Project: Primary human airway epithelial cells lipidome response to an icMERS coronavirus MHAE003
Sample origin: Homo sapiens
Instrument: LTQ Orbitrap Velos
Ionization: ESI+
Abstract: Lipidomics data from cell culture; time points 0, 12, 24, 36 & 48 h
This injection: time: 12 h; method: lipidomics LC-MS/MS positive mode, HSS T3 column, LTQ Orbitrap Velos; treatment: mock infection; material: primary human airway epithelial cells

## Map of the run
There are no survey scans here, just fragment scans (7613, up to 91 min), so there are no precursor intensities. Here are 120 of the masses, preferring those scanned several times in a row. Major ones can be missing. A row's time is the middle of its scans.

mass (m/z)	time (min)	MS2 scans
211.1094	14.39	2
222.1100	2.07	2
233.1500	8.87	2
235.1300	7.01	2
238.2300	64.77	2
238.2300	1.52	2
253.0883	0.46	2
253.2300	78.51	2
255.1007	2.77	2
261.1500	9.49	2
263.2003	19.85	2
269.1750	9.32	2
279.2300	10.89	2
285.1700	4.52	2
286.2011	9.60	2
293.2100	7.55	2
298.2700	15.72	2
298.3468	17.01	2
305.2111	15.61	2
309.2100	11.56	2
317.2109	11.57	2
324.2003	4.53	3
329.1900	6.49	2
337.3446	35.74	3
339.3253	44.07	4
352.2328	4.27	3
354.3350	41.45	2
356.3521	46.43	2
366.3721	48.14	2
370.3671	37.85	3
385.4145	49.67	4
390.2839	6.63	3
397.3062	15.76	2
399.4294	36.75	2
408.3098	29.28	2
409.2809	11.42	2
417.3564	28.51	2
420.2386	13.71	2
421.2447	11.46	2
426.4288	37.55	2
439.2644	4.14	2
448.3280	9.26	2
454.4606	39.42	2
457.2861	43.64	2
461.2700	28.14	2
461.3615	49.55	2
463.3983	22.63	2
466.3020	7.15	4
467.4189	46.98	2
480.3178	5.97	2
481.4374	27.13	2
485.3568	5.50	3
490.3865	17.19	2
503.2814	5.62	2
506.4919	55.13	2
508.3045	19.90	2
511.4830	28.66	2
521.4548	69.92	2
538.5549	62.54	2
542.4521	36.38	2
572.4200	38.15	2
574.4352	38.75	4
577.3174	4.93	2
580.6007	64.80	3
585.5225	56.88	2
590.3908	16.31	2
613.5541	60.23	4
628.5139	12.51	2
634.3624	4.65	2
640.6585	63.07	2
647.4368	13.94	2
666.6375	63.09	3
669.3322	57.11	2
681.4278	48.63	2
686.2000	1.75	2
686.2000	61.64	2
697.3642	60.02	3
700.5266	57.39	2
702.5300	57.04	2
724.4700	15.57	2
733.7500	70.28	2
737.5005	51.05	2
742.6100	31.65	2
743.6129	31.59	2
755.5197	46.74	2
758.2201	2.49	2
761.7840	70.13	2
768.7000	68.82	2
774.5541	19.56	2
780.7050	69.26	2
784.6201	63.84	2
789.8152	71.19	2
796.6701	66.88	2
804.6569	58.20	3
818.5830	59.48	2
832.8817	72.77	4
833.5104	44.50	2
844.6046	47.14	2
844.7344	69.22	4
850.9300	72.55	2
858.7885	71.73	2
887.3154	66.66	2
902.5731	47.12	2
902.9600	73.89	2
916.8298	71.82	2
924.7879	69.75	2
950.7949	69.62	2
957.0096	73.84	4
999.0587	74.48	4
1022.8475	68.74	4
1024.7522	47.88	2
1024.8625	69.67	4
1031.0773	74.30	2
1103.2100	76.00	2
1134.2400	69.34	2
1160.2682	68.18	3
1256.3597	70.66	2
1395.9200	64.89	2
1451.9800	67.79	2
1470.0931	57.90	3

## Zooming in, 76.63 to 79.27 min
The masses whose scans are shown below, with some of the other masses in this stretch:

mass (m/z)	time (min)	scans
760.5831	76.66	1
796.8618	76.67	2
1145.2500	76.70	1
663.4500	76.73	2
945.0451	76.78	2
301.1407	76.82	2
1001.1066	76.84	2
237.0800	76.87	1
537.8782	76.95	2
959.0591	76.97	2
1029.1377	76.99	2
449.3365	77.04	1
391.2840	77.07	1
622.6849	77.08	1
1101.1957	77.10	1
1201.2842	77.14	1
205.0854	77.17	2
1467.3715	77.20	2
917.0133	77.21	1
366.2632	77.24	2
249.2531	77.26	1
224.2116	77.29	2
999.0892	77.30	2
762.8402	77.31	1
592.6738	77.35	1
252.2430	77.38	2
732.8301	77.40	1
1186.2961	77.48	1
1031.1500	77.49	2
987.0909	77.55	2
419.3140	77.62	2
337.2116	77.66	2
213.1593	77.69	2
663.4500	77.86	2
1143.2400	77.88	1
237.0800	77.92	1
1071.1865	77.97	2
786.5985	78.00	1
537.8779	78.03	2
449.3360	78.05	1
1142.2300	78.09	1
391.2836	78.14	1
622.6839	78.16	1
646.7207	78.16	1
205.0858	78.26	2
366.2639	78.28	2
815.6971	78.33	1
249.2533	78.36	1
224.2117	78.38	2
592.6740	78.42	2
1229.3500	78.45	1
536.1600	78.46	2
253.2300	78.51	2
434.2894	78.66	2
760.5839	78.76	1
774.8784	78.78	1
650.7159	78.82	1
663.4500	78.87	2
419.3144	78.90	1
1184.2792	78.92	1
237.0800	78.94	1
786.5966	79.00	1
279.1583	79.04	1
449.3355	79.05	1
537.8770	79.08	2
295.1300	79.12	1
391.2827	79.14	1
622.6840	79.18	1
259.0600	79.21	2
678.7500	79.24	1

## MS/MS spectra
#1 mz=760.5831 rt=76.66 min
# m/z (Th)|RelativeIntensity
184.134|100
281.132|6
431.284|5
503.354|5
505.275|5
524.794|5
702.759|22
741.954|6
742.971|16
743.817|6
Probably PC 34:1, C42H82NO8P, as [M+H]+. Confidence 0.81.
Peak assignments: 184.134: C10H18NO2+

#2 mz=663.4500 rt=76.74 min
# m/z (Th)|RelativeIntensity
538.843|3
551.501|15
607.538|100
Composition C42H64O4P+; not identified further. A better scan would help confirm this. Some main peaks are unassigned, so the spectrum may be mixed.

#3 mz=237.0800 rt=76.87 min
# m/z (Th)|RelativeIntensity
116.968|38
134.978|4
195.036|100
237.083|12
Likely inorganic or metal-containing ion. Confidence 0.93.

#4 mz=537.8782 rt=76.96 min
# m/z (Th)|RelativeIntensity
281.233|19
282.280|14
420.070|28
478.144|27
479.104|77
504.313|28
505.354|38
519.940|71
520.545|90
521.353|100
Likely inorganic or metal-containing ion. A better scan would help confirm this. Confidence 0.78.

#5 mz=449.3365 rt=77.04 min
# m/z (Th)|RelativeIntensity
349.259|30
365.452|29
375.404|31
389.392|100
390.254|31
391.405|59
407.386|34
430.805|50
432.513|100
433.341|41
Tentative composition C26H45N2O4+. A better scan would help confirm this. Some main peaks are unassigned, so the spectrum may be mixed.

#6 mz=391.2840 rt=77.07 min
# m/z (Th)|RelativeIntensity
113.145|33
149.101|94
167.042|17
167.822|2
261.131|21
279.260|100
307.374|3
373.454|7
Tentative composition C24H39O4+. A better scan would help confirm this. Some main peaks are unassigned, so the spectrum may be mixed.

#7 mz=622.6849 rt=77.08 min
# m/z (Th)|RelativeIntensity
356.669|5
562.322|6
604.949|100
Tentative composition C42H88NO+. A better scan would help confirm this.

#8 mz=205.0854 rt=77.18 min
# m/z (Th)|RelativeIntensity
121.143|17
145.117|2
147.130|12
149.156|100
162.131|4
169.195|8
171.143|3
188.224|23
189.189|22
Tentative composition C12H13O3+. Some main peaks are unassigned, so the spectrum may be mixed.

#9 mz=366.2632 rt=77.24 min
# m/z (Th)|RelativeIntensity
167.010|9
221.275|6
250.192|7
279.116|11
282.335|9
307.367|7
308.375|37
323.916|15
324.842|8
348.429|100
Tentative composition C21H36NO4+. A better scan would help confirm this. Some main peaks are unassigned, so the spectrum may be mixed.

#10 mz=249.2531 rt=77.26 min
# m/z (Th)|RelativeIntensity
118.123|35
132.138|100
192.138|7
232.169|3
Small ions: 132.138 C7H18NO+, 118.123 C6H16NO+. Formula: undetermined. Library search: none.

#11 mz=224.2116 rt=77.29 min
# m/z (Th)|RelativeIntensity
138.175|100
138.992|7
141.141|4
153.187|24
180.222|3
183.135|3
Composition C13H26N3+; not identified further. A better scan would help confirm this. Some main peaks are unassigned, so the spectrum may be mixed.

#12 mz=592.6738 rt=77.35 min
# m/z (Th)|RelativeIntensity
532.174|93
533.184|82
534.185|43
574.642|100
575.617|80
Tentative composition C41H86N+.

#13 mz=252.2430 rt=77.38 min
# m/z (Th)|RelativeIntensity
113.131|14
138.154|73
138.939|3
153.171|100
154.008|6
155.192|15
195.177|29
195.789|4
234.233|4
Composition C15H30N3+; not identified further. A better scan would help confirm this. Some main peaks are unassigned, so the spectrum may be mixed.

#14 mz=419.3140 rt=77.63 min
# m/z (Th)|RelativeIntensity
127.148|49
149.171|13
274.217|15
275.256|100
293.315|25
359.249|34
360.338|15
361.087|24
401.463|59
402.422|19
Tentative composition C26H43O4+.

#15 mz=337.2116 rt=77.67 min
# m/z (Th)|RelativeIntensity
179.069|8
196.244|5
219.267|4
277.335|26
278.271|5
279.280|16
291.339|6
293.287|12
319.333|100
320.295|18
Tentative composition C18H29N2O4+. A better scan would help confirm this. Some main peaks are unassigned, so the spectrum may be mixed.

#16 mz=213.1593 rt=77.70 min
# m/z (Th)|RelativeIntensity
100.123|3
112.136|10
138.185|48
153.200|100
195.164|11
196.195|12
Tentative composition C11H21N2O2+. A better scan would help confirm this. Some main peaks are unassigned, so the spectrum may be mixed.

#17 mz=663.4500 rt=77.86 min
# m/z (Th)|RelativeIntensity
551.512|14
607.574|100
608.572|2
Tentative composition C42H64O4P+. A better scan would help confirm this. Some main peaks are unassigned, so the spectrum may be mixed.

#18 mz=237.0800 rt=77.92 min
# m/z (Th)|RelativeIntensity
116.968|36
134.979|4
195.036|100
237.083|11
Likely inorganic or metal-containing ion. Confidence 0.93.

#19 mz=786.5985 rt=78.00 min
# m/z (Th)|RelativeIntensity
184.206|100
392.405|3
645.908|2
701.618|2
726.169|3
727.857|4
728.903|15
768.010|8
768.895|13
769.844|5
Tentative composition C44H85NO8P+. Confidence 0.59. Class: Glycerophospholipids.
Peak assignments: 184.206: C12H26N+

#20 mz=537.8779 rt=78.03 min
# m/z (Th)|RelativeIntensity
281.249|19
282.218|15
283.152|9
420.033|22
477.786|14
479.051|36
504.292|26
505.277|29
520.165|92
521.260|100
Likely inorganic or metal-containing ion. A better scan would help confirm this. Confidence 0.78.

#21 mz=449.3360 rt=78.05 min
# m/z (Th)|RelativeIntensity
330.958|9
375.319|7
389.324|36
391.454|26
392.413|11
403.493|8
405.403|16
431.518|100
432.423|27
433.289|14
Tentative composition C26H45N2O4+. A better scan would help confirm this. Some main peaks are unassigned, so the spectrum may be mixed.

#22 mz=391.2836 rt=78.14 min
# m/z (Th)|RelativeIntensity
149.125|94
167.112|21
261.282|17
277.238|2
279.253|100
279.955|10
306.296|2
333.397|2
Tentative composition C24H39O4+. A better scan would help confirm this. Some main peaks are unassigned, so the spectrum may be mixed.

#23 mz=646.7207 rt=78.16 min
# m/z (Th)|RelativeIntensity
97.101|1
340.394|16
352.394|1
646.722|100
Tentative composition C45H92N+. Confidence 0.58.
Chance of each structure for C45H91N [M+H]+: CCCCCCCCC=CCCCCCCCCCCCCN(C)CCCCCCCCCCCCCCCCCCCCCC (in silico): 11%; none of these: 89%
Peak assignments: 97.101: C7H13+; 340.394: C23H50N+; 352.394: C24H50N+; 646.722: C45H92N+ precursor

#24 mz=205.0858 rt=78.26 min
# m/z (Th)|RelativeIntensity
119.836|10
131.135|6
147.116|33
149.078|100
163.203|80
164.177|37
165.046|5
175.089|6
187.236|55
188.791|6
Tentative composition C12H13O3+. A better scan would help confirm this. Some main peaks are unassigned, so the spectrum may be mixed.

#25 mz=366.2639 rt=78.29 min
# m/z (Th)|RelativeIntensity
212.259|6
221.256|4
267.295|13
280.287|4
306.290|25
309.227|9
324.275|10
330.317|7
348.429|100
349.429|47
Tentative composition C21H36NO4+. A better scan would help confirm this. Some main peaks are unassigned, so the spectrum may be mixed.

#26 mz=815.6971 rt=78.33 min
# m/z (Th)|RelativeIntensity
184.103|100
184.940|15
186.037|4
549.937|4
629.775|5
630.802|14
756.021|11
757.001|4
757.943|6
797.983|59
Tentative composition C47H96N2O6P+.

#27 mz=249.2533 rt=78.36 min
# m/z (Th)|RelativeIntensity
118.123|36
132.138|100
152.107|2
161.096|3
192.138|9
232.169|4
Small ions: 132.138 C7H18NO+, 118.123 C6H16NO+. Formula: undetermined. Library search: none.

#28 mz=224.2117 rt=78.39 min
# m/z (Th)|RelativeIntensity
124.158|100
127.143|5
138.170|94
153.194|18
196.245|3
Composition C13H26N3+; not identified further. A better scan would help confirm this. Some main peaks are unassigned, so the spectrum may be mixed.

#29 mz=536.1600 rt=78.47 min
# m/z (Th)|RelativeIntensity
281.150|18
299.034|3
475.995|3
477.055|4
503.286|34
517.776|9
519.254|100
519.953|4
Likely siloxane background ion. A better scan would help confirm this. Confidence 0.93.

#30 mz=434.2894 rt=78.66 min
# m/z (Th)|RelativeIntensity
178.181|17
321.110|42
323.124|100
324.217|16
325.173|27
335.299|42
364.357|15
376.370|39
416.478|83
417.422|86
Tentative composition C25H40NO5+. Some main peaks are unassigned, so the spectrum may be mixed.

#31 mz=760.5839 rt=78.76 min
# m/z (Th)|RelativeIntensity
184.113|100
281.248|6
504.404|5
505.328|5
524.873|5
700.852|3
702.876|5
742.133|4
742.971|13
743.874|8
Tentative composition C42H83NO8P+. Confidence 0.83. Class: Glycerophospholipids.
Peak assignments: 184.113: C13H14N+; 281.248: C18H33O2+; 505.328: C26H50O7P+

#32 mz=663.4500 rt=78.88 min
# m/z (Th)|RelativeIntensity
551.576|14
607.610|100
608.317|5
Composition C42H64O4P+; not identified further. A better scan would help confirm this. Some main peaks are unassigned, so the spectrum may be mixed.

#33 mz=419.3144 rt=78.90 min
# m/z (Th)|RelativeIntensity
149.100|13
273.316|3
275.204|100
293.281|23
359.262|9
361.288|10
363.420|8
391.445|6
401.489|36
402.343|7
Tentative composition C26H43O4+. A better scan would help confirm this. Some main peaks are unassigned, so the spectrum may be mixed.

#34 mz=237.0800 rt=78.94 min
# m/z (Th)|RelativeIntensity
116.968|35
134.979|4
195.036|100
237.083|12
Likely inorganic or metal-containing ion. Confidence 0.93.

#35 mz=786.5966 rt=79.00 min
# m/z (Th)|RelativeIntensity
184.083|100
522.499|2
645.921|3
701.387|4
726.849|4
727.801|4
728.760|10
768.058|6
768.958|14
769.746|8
Tentative composition C44H85NO8P+. A better scan would help confirm this.

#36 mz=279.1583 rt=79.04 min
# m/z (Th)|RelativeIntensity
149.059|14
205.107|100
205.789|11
Composition C16H23O4+; not identified further. A better scan would help confirm this. Some main peaks are unassigned, so the spectrum may be mixed.

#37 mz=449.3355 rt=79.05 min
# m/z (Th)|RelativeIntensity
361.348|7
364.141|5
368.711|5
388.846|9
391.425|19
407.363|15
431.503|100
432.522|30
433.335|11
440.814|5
Tentative composition C26H45N2O4+. A better scan would help confirm this. Some main peaks are unassigned, so the spectrum may be mixed.

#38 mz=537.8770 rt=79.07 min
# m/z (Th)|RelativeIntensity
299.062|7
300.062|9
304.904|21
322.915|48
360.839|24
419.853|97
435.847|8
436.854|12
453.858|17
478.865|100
Likely inorganic or metal-containing ion. Confidence 0.80.

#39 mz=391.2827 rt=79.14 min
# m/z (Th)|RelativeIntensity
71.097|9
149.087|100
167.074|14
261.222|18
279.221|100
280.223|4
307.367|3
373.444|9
Tentative composition C24H39O4+. A better scan would help confirm this. Some main peaks are unassigned, so the spectrum may be mixed.

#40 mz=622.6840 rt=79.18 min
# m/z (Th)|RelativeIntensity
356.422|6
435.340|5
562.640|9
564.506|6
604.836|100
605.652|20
Tentative composition C42H88NO+.

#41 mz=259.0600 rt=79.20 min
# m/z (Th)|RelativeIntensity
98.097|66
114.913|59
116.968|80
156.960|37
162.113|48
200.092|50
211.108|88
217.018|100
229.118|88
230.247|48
Small ions: 98.097 C6H12N+. Formula: undetermined. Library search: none.

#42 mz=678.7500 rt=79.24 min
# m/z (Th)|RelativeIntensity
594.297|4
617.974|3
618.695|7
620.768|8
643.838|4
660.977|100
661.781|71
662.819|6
Likely inorganic or metal-containing ion. Confidence 0.80.

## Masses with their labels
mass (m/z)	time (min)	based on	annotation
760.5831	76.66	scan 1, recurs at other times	likely PC 34:1, C42H82NO8P [M+H]+ (perhaps background, or a peak's tail)
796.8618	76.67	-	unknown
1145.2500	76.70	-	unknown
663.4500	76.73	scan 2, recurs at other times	probably C42H64O4P+ (the spectrum may be mixed) (perhaps background, or a peak's tail)
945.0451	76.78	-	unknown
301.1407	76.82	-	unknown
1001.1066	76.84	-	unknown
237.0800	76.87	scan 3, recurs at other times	probably an inorganic or metal-containing ion (perhaps background, or a peak's tail)
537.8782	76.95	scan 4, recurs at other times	probably an inorganic or metal-containing ion (perhaps background, or a peak's tail)
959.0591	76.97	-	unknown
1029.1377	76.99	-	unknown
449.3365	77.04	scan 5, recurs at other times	tentatively C26H45N2O4+ (the spectrum may be mixed) (perhaps background, or a peak's tail)
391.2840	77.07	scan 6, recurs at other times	tentatively C24H39O4+ (the spectrum may be mixed) (perhaps background, or a peak's tail)
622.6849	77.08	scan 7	tentatively C42H88NO+
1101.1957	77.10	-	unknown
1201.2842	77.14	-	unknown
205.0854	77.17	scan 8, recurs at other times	tentatively C12H13O3+ (the spectrum may be mixed) (perhaps background, or a peak's tail)
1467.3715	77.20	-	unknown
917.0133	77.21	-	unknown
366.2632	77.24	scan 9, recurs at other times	tentatively C21H36NO4+ (the spectrum may be mixed) (perhaps background, or a peak's tail)
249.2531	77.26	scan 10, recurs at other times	unknown (perhaps background, or a peak's tail)
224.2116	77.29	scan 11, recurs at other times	probably C13H26N3+ (the spectrum may be mixed) (perhaps background, or a peak's tail)
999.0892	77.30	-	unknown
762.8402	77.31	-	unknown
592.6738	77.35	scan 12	tentatively C41H86N+
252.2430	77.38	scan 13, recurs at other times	probably C15H30N3+ (the spectrum may be mixed) (perhaps background, or a peak's tail)
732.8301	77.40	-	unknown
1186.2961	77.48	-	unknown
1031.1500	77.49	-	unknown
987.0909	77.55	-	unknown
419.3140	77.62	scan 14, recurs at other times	tentatively C26H43O4+ (perhaps background, or a peak's tail)
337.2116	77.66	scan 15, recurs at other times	tentatively C18H29N2O4+ (the spectrum may be mixed) (perhaps background, or a peak's tail)
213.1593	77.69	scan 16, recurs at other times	tentatively C11H21N2O2+ (the spectrum may be mixed) (perhaps background, or a peak's tail)
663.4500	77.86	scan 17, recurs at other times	tentatively C42H64O4P+ (the spectrum may be mixed) (perhaps background, or a peak's tail)
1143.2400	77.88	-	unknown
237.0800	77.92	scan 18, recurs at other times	probably an inorganic or metal-containing ion (perhaps background, or a peak's tail)
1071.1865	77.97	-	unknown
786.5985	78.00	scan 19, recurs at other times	tentatively C44H85NO8P+ (perhaps background, or a peak's tail)
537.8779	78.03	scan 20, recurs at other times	probably an inorganic or metal-containing ion (perhaps background, or a peak's tail)
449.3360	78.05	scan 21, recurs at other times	tentatively C26H45N2O4+ (the spectrum may be mixed) (perhaps background, or a peak's tail)
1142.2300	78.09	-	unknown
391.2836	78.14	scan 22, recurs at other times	tentatively C24H39O4+ (the spectrum may be mixed) (perhaps background, or a peak's tail)
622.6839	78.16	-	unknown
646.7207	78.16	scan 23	tentatively C45H92N+
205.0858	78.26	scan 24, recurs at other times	tentatively C12H13O3+ (the spectrum may be mixed) (perhaps background, or a peak's tail)
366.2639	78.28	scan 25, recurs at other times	tentatively C21H36NO4+ (the spectrum may be mixed) (perhaps background, or a peak's tail)
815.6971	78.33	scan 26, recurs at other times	tentatively C47H96N2O6P+ (perhaps background, or a peak's tail)
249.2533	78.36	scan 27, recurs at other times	unknown (perhaps background, or a peak's tail)
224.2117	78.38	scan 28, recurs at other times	probably C13H26N3+ (the spectrum may be mixed) (perhaps background, or a peak's tail)
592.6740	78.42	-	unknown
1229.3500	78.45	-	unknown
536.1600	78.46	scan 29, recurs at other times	probably a siloxane background ion (perhaps background, or a peak's tail)
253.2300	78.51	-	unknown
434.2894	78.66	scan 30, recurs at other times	tentatively C25H40NO5+ (the spectrum may be mixed) (perhaps background, or a peak's tail)
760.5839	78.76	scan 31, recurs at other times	tentatively C42H83NO8P+ (perhaps background, or a peak's tail)
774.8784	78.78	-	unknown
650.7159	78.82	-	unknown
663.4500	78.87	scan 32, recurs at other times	probably C42H64O4P+ (the spectrum may be mixed) (perhaps background, or a peak's tail)
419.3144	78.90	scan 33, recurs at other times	tentatively C26H43O4+ (the spectrum may be mixed) (perhaps background, or a peak's tail)
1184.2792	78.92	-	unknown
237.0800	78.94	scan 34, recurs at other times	probably an inorganic or metal-containing ion (perhaps background, or a peak's tail)
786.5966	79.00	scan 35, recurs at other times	tentatively C44H85NO8P+ (perhaps background, or a peak's tail)
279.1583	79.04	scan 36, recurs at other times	probably C16H23O4+ (the spectrum may be mixed) (perhaps background, or a peak's tail)
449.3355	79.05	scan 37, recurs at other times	tentatively C26H45N2O4+ (the spectrum may be mixed) (perhaps background, or a peak's tail)
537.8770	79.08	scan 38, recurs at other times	probably an inorganic or metal-containing ion (perhaps background, or a peak's tail)
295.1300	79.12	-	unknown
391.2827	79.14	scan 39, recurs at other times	tentatively C24H39O4+ (the spectrum may be mixed) (perhaps background, or a peak's tail)
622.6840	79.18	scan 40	tentatively C42H88NO+
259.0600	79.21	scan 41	unknown
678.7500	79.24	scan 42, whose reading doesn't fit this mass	unknown